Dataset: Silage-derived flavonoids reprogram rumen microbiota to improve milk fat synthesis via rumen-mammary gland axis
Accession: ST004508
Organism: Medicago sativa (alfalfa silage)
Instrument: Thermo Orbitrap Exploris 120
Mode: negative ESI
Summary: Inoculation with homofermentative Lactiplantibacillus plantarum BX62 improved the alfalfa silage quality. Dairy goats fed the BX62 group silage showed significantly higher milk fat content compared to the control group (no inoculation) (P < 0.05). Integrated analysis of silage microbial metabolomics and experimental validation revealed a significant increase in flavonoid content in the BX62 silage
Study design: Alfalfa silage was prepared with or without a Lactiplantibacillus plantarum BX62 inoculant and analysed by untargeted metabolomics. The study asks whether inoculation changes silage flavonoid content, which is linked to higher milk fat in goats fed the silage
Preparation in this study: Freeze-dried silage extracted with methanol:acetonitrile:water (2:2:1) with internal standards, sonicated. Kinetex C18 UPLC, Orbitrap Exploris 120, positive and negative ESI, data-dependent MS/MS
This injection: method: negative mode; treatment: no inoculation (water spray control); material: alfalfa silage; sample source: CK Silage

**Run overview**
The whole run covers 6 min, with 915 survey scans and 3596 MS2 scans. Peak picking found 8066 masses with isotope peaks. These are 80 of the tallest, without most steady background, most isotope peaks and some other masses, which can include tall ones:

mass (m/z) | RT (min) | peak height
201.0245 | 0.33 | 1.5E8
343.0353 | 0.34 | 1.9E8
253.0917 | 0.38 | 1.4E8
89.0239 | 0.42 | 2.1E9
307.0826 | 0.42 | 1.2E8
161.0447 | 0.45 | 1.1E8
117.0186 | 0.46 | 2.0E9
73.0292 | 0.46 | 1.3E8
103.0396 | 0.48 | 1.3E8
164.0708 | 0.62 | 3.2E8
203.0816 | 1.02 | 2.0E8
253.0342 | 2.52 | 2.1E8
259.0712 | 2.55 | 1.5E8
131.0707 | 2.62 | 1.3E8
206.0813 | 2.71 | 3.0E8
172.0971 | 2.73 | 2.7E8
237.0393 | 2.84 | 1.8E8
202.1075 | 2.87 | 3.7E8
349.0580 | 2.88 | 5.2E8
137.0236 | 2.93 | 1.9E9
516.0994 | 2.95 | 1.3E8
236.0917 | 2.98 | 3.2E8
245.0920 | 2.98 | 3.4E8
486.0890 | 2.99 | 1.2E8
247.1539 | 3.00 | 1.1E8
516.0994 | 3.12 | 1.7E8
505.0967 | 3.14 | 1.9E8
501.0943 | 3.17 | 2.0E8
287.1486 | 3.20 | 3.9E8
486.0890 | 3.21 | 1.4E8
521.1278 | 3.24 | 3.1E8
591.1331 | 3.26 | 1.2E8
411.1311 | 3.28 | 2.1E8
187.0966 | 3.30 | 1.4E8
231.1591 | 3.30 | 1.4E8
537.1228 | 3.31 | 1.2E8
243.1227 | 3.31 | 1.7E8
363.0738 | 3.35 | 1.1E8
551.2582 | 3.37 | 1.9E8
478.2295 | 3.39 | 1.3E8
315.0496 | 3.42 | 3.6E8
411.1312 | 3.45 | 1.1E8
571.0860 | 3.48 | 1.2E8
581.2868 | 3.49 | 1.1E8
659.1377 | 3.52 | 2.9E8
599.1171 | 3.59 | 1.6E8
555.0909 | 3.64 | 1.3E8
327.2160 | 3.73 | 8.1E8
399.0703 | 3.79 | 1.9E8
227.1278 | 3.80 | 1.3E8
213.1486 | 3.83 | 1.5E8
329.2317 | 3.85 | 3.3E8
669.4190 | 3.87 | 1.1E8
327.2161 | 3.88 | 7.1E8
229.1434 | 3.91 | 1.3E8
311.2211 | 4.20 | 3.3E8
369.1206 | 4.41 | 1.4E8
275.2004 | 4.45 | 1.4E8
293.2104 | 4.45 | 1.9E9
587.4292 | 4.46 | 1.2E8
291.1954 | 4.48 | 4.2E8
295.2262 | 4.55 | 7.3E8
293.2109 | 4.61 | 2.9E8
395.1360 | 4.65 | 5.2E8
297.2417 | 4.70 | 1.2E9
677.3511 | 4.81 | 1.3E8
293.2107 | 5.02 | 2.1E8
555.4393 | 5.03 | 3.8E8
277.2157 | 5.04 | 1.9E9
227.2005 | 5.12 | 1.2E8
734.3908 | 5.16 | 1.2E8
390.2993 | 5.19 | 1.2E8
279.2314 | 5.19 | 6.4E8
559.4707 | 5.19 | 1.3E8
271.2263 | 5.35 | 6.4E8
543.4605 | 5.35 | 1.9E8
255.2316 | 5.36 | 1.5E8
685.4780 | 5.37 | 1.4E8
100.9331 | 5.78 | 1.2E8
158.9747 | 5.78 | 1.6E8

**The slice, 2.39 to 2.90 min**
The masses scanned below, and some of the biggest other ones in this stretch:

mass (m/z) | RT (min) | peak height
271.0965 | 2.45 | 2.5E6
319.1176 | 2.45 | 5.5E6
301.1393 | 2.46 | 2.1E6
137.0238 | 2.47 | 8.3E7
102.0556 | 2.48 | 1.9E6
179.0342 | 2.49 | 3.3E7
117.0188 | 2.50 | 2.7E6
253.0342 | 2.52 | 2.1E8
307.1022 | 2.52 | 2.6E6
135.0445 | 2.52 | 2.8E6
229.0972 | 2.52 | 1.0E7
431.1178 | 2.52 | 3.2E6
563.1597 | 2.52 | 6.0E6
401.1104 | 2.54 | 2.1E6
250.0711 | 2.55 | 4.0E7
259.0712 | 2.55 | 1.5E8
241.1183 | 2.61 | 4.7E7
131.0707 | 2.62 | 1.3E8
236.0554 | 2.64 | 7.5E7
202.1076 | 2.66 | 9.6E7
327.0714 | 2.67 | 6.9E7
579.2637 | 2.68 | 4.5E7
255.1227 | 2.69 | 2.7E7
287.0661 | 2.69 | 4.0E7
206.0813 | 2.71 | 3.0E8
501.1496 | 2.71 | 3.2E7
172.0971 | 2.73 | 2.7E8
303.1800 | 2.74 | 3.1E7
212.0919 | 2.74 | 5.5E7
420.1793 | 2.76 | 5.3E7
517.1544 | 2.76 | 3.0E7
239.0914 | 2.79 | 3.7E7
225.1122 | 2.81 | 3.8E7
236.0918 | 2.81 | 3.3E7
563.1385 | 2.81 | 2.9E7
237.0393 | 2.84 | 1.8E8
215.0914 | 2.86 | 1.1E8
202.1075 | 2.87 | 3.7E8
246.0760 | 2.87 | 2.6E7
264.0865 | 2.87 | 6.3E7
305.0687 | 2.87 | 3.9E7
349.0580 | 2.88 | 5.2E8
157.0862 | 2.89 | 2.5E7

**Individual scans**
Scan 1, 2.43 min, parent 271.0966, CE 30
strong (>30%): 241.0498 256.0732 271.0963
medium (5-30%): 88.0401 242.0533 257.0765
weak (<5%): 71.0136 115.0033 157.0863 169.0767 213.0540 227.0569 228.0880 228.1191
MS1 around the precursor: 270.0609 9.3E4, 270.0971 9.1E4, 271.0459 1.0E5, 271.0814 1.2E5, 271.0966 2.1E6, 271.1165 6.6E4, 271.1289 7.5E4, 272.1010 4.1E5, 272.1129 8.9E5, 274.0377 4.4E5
C16H15O4-; most likely C16H16O4 as [M-H]-. No structure assigned. (p = 0.98).
Peaks: 241.0498 C14H9O4- loss of C2H6 | 256.0732 C15H12O4-• | 271.0963 C16H15O4- precursor

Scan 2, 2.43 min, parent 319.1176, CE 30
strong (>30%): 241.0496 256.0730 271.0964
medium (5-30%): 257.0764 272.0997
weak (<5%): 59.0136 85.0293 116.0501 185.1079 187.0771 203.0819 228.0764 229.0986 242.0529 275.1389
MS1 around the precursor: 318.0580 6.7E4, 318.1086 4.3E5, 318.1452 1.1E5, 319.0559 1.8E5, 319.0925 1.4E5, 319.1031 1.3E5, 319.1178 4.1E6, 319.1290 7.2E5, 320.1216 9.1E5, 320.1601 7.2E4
C17H19O6-; most likely C17H20O6 as [M-H]-. No structure assigned. (p = 0.91). Class: Stilbenes.
Peaks: 59.0136 C2H3O2- | 241.0496 C14H9O4- | 256.0730 C15H12O4-• | 271.0964 C16H15O4- loss of CH4O2
Chance of each structure for C17H20O6 [M-H]-: 1,2-bis(3-methoxy-4-oxidanyl-phenyl)propane-1,3-diol, COc1cc(C(O)C(CO)c2ccc(O)c(OC)c2)ccc1O 0.46 | 2,2-bis(4-hydroxy-3-methoxyphenyl)propane-1,3-diol, COc1cc(C(CO)(CO)c2ccc(O)c(OC)c2)ccc1O 0.05 | guaiacylglycerol-beta-guaiacyl ether, COc1cc(C(O)C(CO)Oc2ccccc2OC)ccc1O 0.04 | COc1cc(C(CO)C(O)c2ccc(O)c(CO)c2)ccc1O 0.04 | other 0.41

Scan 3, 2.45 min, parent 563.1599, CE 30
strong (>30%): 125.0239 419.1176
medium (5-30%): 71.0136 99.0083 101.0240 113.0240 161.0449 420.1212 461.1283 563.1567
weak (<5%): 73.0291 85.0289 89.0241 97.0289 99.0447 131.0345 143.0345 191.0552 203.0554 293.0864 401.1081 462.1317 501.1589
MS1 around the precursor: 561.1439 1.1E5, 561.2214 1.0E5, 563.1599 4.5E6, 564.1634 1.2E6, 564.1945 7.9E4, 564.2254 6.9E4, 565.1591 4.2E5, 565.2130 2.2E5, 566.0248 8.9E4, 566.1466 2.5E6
Ion formula C23H31O16-; adduct and structure open. (p = 0.98).
Peaks: 71.0136 C3H3O2- | 73.0291 C3H5O2- | 89.0241 C3H5O3- | 99.0083 C4H3O3- | 99.0447 C5H7O2- | 101.0240 C4H5O3- | 113.0240 C5H5O3- | 125.0239 C6H5O3- | 161.0449 C6H9O5- | 191.0552 C7H11O6- | 293.0864 C11H17O9- | 419.1176 C17H23O12- | 461.1283 C19H25O13- | 501.1589 C22H29O13- loss of CH2O3 | 563.1567 C23H31O16- precursor

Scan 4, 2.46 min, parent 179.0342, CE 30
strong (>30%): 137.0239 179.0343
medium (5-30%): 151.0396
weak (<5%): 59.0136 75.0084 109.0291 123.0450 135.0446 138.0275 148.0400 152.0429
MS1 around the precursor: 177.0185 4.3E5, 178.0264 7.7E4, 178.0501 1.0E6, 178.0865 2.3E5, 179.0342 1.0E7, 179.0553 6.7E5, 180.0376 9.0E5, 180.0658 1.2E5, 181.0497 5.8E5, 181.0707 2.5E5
Ion formula C9H7O4-; adduct and structure open. Possibly formed in the source. (p = 1.00).
Peaks: 59.0136 C2H3O2- | 109.0291 C6H5O2- loss of C3H2O2 | 135.0446 C8H7O2- loss of CO2 | 137.0239 C7H5O3- loss of C2H2O | 151.0396 C8H7O3- loss of CO | 179.0343 C9H7O4- precursor

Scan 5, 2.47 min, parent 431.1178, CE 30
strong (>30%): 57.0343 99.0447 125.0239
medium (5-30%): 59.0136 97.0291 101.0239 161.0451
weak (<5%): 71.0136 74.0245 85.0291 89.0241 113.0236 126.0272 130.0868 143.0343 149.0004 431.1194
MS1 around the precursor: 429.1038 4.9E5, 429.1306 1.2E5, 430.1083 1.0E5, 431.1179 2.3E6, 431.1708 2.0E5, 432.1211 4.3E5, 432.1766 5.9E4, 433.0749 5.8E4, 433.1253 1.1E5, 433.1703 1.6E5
Licoagroside B, C18H24O12, [M-H]-, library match (level 2). SMILES Cc1occc(=O)c1OC1OC(COC(=O)CC(C)(O)CC(=O)O)C(O)C(O)C1O Regioisomers cannot be ruled out by MS2. Belongs to Saccharolipids.
Peaks: 57.0343 C3H5O- | 59.0136 C2H3O2- | 71.0136 C3H3O2- | 97.0291 C5H5O2- | 99.0447 C5H7O2- | 101.0239 C4H5O3- | 113.0236 C5H5O3- | 125.0239 C6H5O3- | 161.0451 C6H9O5- | 431.1194 C18H23O12- precursor

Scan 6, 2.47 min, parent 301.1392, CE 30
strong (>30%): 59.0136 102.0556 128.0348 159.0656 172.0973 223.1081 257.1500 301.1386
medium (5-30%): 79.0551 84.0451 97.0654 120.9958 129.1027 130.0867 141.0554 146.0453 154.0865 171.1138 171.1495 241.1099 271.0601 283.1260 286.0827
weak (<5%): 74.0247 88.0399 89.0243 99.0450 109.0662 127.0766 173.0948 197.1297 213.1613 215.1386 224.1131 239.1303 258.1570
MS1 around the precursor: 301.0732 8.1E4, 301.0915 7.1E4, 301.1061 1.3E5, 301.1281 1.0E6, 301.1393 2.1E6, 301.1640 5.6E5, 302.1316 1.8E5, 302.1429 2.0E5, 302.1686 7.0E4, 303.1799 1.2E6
C13H21N2O6-; most likely C13H22N2O6 as [M-H]-. No structure assigned. (p = 1.00).
Peaks: 59.0136 C2H3O2- | 74.0247 C2H4NO2- | 79.0551 C6H7- | 84.0451 C4H6NO- | 88.0399 C3H6NO2- | 89.0243 C3H5O3- | 97.0654 C6H9O- | 99.0450 C5H7O2- | 102.0556 C4H8NO2- | 109.0662 C7H9O- | 127.0766 C7H11O2- | 128.0348 C5H6NO3- | 129.1027 C6H13N2O- | 130.0867 C6H12NO2- | 141.0554 C7H9O3- | 146.0453 C5H8NO4- | 154.0865 C8H12NO2- | 159.0656 C7H11O4- | 171.1138 C8H15N2O2- | 171.1495 C9H19N2O- | 172.0973 C8H14NO3- | 197.1297 C10H17N2O2- | 215.1386 C10H19N2O3- loss of C3H2O3 | 223.1081 C11H15N2O3- loss of C2H6O3 | 257.1500 C12H21N2O4- loss of CO2 | 301.1386 C13H21N2O6- precursor

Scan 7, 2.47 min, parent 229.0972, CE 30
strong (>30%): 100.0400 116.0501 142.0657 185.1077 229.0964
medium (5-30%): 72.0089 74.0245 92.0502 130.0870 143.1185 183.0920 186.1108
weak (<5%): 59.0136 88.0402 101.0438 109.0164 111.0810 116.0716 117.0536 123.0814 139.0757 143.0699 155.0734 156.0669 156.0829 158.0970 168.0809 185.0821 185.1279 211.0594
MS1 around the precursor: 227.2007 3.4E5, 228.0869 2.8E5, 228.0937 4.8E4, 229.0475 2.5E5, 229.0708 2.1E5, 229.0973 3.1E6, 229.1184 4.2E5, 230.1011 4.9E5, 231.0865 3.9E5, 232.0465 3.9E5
[M-H]- of Tetrahydroharman-3-carboxylic acid (C13H14N2O2); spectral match. CC1NC(C(=O)O)Cc2c1[nH]c1ccccc21. Class: Alkaloids and derivatives > Harmala alkaloids.
Peaks: 72.0089 C2H2NO2- | 74.0245 C2H4NO2- glycinate | 92.0502 C6H6N- | 100.0400 C4H6NO2- | 116.0501 C8H6N- | 142.0657 C10H8N- loss of C3H5NO2 | 158.0970 C11H12N- loss of C2HNO2 | 168.0809 C12H10N- loss of CH3NO2 | 183.0920 C12H11N2- loss of CH2O2 | 185.1077 C12H13N2- loss of CO2 | 229.0964 C13H13N2O2- precursor

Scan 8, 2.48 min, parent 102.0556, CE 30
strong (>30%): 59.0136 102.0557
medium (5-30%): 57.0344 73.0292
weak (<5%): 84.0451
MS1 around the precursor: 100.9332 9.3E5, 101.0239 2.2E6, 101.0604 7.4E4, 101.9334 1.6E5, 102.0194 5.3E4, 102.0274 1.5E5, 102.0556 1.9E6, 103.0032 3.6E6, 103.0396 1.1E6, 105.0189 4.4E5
Ion formula C4H8NO2-; adduct and structure open. (p = 1.00).
Peaks: 57.0344 C3H5O- loss of CH3NO | 59.0136 C2H3O2- loss of C2H5N | 73.0292 C3H5O2- loss of CH3N | 102.0557 C4H8NO2- precursor

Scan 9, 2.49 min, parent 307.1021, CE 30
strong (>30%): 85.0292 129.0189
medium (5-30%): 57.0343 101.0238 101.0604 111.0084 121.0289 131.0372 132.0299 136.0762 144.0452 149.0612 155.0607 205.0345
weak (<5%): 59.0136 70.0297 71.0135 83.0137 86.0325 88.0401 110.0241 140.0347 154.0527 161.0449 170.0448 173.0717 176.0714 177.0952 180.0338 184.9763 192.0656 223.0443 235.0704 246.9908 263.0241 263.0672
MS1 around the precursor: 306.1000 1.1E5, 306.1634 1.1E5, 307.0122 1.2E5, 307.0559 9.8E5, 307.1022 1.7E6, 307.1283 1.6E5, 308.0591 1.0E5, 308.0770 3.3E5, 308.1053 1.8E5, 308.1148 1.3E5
C12H19O9-; most likely C12H20O9 as [M-H]-. No structure assigned. (p = 0.95).
Peaks: 57.0343 C3H5O- | 59.0136 C2H3O2- | 85.0292 C4H5O2- | 101.0238 C4H5O3- | 101.0604 C5H9O2- | 111.0084 C5H3O3- | 121.0289 C7H5O2- | 129.0189 C5H5O4- | 205.0345 C7H9O7- | 223.0443 C7H11O8- loss of C5H8O

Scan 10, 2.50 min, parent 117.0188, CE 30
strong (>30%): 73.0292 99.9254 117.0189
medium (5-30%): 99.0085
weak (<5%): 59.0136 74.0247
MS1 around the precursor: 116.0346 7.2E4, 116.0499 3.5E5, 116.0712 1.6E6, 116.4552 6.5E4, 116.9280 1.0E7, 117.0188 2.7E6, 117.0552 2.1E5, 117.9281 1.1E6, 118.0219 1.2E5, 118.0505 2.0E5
Ion formula C4H5O4-; adduct and structure open. (p = 1.00).
Peaks: 59.0136 C2H3O2- loss of C2H2O2 | 73.0292 C3H5O2- loss of CO2 | 99.0085 C4H3O3- loss of H2O | 117.0189 C4H5O4- precursor

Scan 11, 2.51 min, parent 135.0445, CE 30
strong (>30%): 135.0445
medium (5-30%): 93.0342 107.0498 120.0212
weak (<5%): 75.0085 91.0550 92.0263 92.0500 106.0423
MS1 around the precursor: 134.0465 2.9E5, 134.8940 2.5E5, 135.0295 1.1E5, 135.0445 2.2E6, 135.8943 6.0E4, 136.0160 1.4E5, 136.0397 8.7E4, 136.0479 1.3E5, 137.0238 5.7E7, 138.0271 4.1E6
Ion formula C8H7O2-; adduct and structure open. Possibly formed in the source. (p = 1.00).
Peaks: 91.0550 C7H7- loss of CO2 | 92.0263 C6H4O-• | 93.0342 C6H5O- loss of C2H2O | 106.0423 C7H6O-• | 107.0498 C7H7O- loss of CO | 120.0212 C7H4O2-• | 135.0445 C8H7O2- precursor

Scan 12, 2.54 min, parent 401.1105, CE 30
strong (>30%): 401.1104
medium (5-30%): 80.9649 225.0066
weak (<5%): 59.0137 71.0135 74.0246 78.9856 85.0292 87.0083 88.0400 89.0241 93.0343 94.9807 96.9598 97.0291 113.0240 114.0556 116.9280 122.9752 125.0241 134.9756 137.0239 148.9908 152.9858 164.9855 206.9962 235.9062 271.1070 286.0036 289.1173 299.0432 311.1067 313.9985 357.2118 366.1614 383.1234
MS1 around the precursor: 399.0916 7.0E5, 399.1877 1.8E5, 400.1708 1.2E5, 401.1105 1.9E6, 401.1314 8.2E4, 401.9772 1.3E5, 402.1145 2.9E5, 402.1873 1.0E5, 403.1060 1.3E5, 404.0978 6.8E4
Tentative composition C14H25O11S-. (p = 0.57).
Peaks: 59.0137 C2H3O2- | 71.0135 C3H3O2- | 78.9856 CH3O2S- | 80.9649 HO3S- | 85.0292 C4H5O2- | 87.0083 C3H3O3- | 89.0241 C3H5O3- | 93.0343 C6H5O- | 94.9807 CH3O3S- | 96.9598 HO4S- | 97.0291 C5H5O2- | 113.0240 C5H5O3- | 122.9752 C2H3O4S- | 125.0241 C6H5O3- | 134.9756 C3H3O4S- | 137.0239 C7H5O3- | 148.9908 C4H5O4S- | 152.9858 C3H5O5S- | 164.9855 C4H5O5S- | 206.9962 C6H7O6S- | 225.0066 C6H9O7S- | 299.0432 C9H15O9S- | 401.1104 C14H25O11S- precursor

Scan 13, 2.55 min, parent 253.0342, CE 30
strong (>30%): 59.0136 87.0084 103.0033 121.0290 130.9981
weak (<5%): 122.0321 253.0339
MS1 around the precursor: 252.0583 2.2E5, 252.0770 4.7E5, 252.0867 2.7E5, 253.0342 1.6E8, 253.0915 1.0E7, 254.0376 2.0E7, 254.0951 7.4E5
Ion formula C11H9O7-; adduct and structure open. (p = 1.00). Class: Benzene and substituted derivatives.
Peaks: 59.0136 C2H3O2- | 87.0084 C3H3O3- | 103.0033 C3H3O4- | 121.0290 C7H5O2- | 130.9981 C4H3O5- | 253.0339 C11H9O7- precursor

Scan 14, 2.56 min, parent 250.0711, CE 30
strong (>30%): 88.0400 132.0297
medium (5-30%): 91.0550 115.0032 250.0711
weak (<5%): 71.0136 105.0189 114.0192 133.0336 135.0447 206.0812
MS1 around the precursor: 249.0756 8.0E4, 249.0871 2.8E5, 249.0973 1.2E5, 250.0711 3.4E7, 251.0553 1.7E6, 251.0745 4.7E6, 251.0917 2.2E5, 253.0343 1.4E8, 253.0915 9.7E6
Ion formula C12H12NO5-; adduct and structure open. (p = 1.00). Class: Carboxylic acids and derivatives.
Peaks: 88.0400 C3H6NO2- | 91.0550 C7H7- | 115.0032 C4H3O4- | 132.0297 C4H6NO4- | 135.0447 C8H7O2- | 250.0711 C12H12NO5- precursor

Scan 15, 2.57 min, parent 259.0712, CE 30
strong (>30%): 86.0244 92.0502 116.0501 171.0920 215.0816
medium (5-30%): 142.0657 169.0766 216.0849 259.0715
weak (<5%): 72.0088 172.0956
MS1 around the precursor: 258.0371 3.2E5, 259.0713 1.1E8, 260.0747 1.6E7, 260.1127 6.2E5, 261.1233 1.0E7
Ion formula C13H11N2O4-; adduct and structure open. (p = 1.00).
Peaks: 72.0088 C2H2NO2- | 86.0244 C3H4NO2- | 92.0502 C6H6N- | 116.0501 C8H6N- | 142.0657 C10H8N- | 169.0766 C11H9N2- loss of C2H2O4 | 171.0920 C11H11N2- loss of C2O4 | 215.0816 C12H11N2O2- loss of CO2 | 259.0715 C13H11N2O4- precursor

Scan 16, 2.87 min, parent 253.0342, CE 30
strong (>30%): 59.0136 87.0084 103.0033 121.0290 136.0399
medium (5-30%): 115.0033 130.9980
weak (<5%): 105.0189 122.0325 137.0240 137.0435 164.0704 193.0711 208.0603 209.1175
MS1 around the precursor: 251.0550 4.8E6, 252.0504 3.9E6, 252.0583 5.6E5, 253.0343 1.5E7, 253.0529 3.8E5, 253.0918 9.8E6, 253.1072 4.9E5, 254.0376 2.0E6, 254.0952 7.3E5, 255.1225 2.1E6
Ion formula C11H9O7-; adduct and structure open. (p = 1.00). Class: Benzene and substituted derivatives.
Peaks: 59.0136 C2H3O2- | 87.0084 C3H3O3- | 103.0033 C3H3O4- | 105.0189 C3H5O4- | 115.0033 C4H3O4- | 121.0290 C7H5O2- | 130.9980 C4H3O5-

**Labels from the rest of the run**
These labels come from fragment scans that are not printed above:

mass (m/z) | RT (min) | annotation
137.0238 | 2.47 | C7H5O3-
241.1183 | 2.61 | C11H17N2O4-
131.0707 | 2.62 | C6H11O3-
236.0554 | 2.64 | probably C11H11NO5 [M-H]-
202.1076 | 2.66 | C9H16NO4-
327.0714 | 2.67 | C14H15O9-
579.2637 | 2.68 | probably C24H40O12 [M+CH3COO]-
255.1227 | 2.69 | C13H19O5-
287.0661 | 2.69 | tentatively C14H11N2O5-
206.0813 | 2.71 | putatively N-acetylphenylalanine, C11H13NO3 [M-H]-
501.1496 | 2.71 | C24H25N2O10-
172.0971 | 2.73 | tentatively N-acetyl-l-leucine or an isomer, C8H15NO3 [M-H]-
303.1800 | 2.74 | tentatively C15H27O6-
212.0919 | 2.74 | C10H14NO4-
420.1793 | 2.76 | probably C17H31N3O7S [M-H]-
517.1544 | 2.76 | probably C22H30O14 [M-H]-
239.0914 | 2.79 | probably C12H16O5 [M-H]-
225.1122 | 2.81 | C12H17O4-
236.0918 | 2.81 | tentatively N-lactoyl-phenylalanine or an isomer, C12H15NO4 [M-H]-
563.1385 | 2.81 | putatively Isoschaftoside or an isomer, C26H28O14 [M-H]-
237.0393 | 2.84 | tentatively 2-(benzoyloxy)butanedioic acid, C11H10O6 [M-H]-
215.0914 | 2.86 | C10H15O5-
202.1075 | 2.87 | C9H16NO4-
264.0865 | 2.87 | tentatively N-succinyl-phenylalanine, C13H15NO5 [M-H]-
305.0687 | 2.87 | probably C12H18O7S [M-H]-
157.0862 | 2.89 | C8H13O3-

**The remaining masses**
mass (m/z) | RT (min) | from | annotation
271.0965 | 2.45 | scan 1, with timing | C16H15O4-, probably an in-source fragment of the molecule that gives 319.1176 (C17H20O6)
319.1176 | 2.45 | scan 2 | probably C17H20O6 [M-H]-
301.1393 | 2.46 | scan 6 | probably C13H22N2O6 [M-H]-
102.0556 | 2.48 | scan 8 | C4H8NO2-
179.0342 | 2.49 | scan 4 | C9H7O4-
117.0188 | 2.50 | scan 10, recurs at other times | C4H5O4- (perhaps background, or a peak's tail)
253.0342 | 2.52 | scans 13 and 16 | C11H9O7-
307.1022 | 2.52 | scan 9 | probably C12H20O9 [M-H]-
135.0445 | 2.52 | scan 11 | C8H7O2-
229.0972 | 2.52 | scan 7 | putatively Tetrahydroharman-3-carboxylic acid, C13H14N2O2 [M-H]-
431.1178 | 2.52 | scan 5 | putatively Licoagroside B or an isomer, C18H24O12 [M-H]-
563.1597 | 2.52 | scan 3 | C23H31O16-
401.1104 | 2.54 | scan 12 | tentatively C14H25O11S-
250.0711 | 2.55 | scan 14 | C12H12NO5-
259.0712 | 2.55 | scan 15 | C13H11N2O4-
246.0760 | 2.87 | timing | probably [M-H-H2O]- of the molecule that gives 264.0865 (tentatively N-succinyl-phenylalanine)
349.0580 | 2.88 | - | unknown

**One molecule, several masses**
- At 2.45 min, 2 masses probably come from one molecule, C17H20O6: 319.1176 [M-H]- and 271.0965 fragment.
- At 2.87 min, 2 masses probably come from one molecule, tentatively N-succinyl-phenylalanine (C13H15NO5): 264.0865 [M-H]- and 246.0760 [M-H-H2O]-.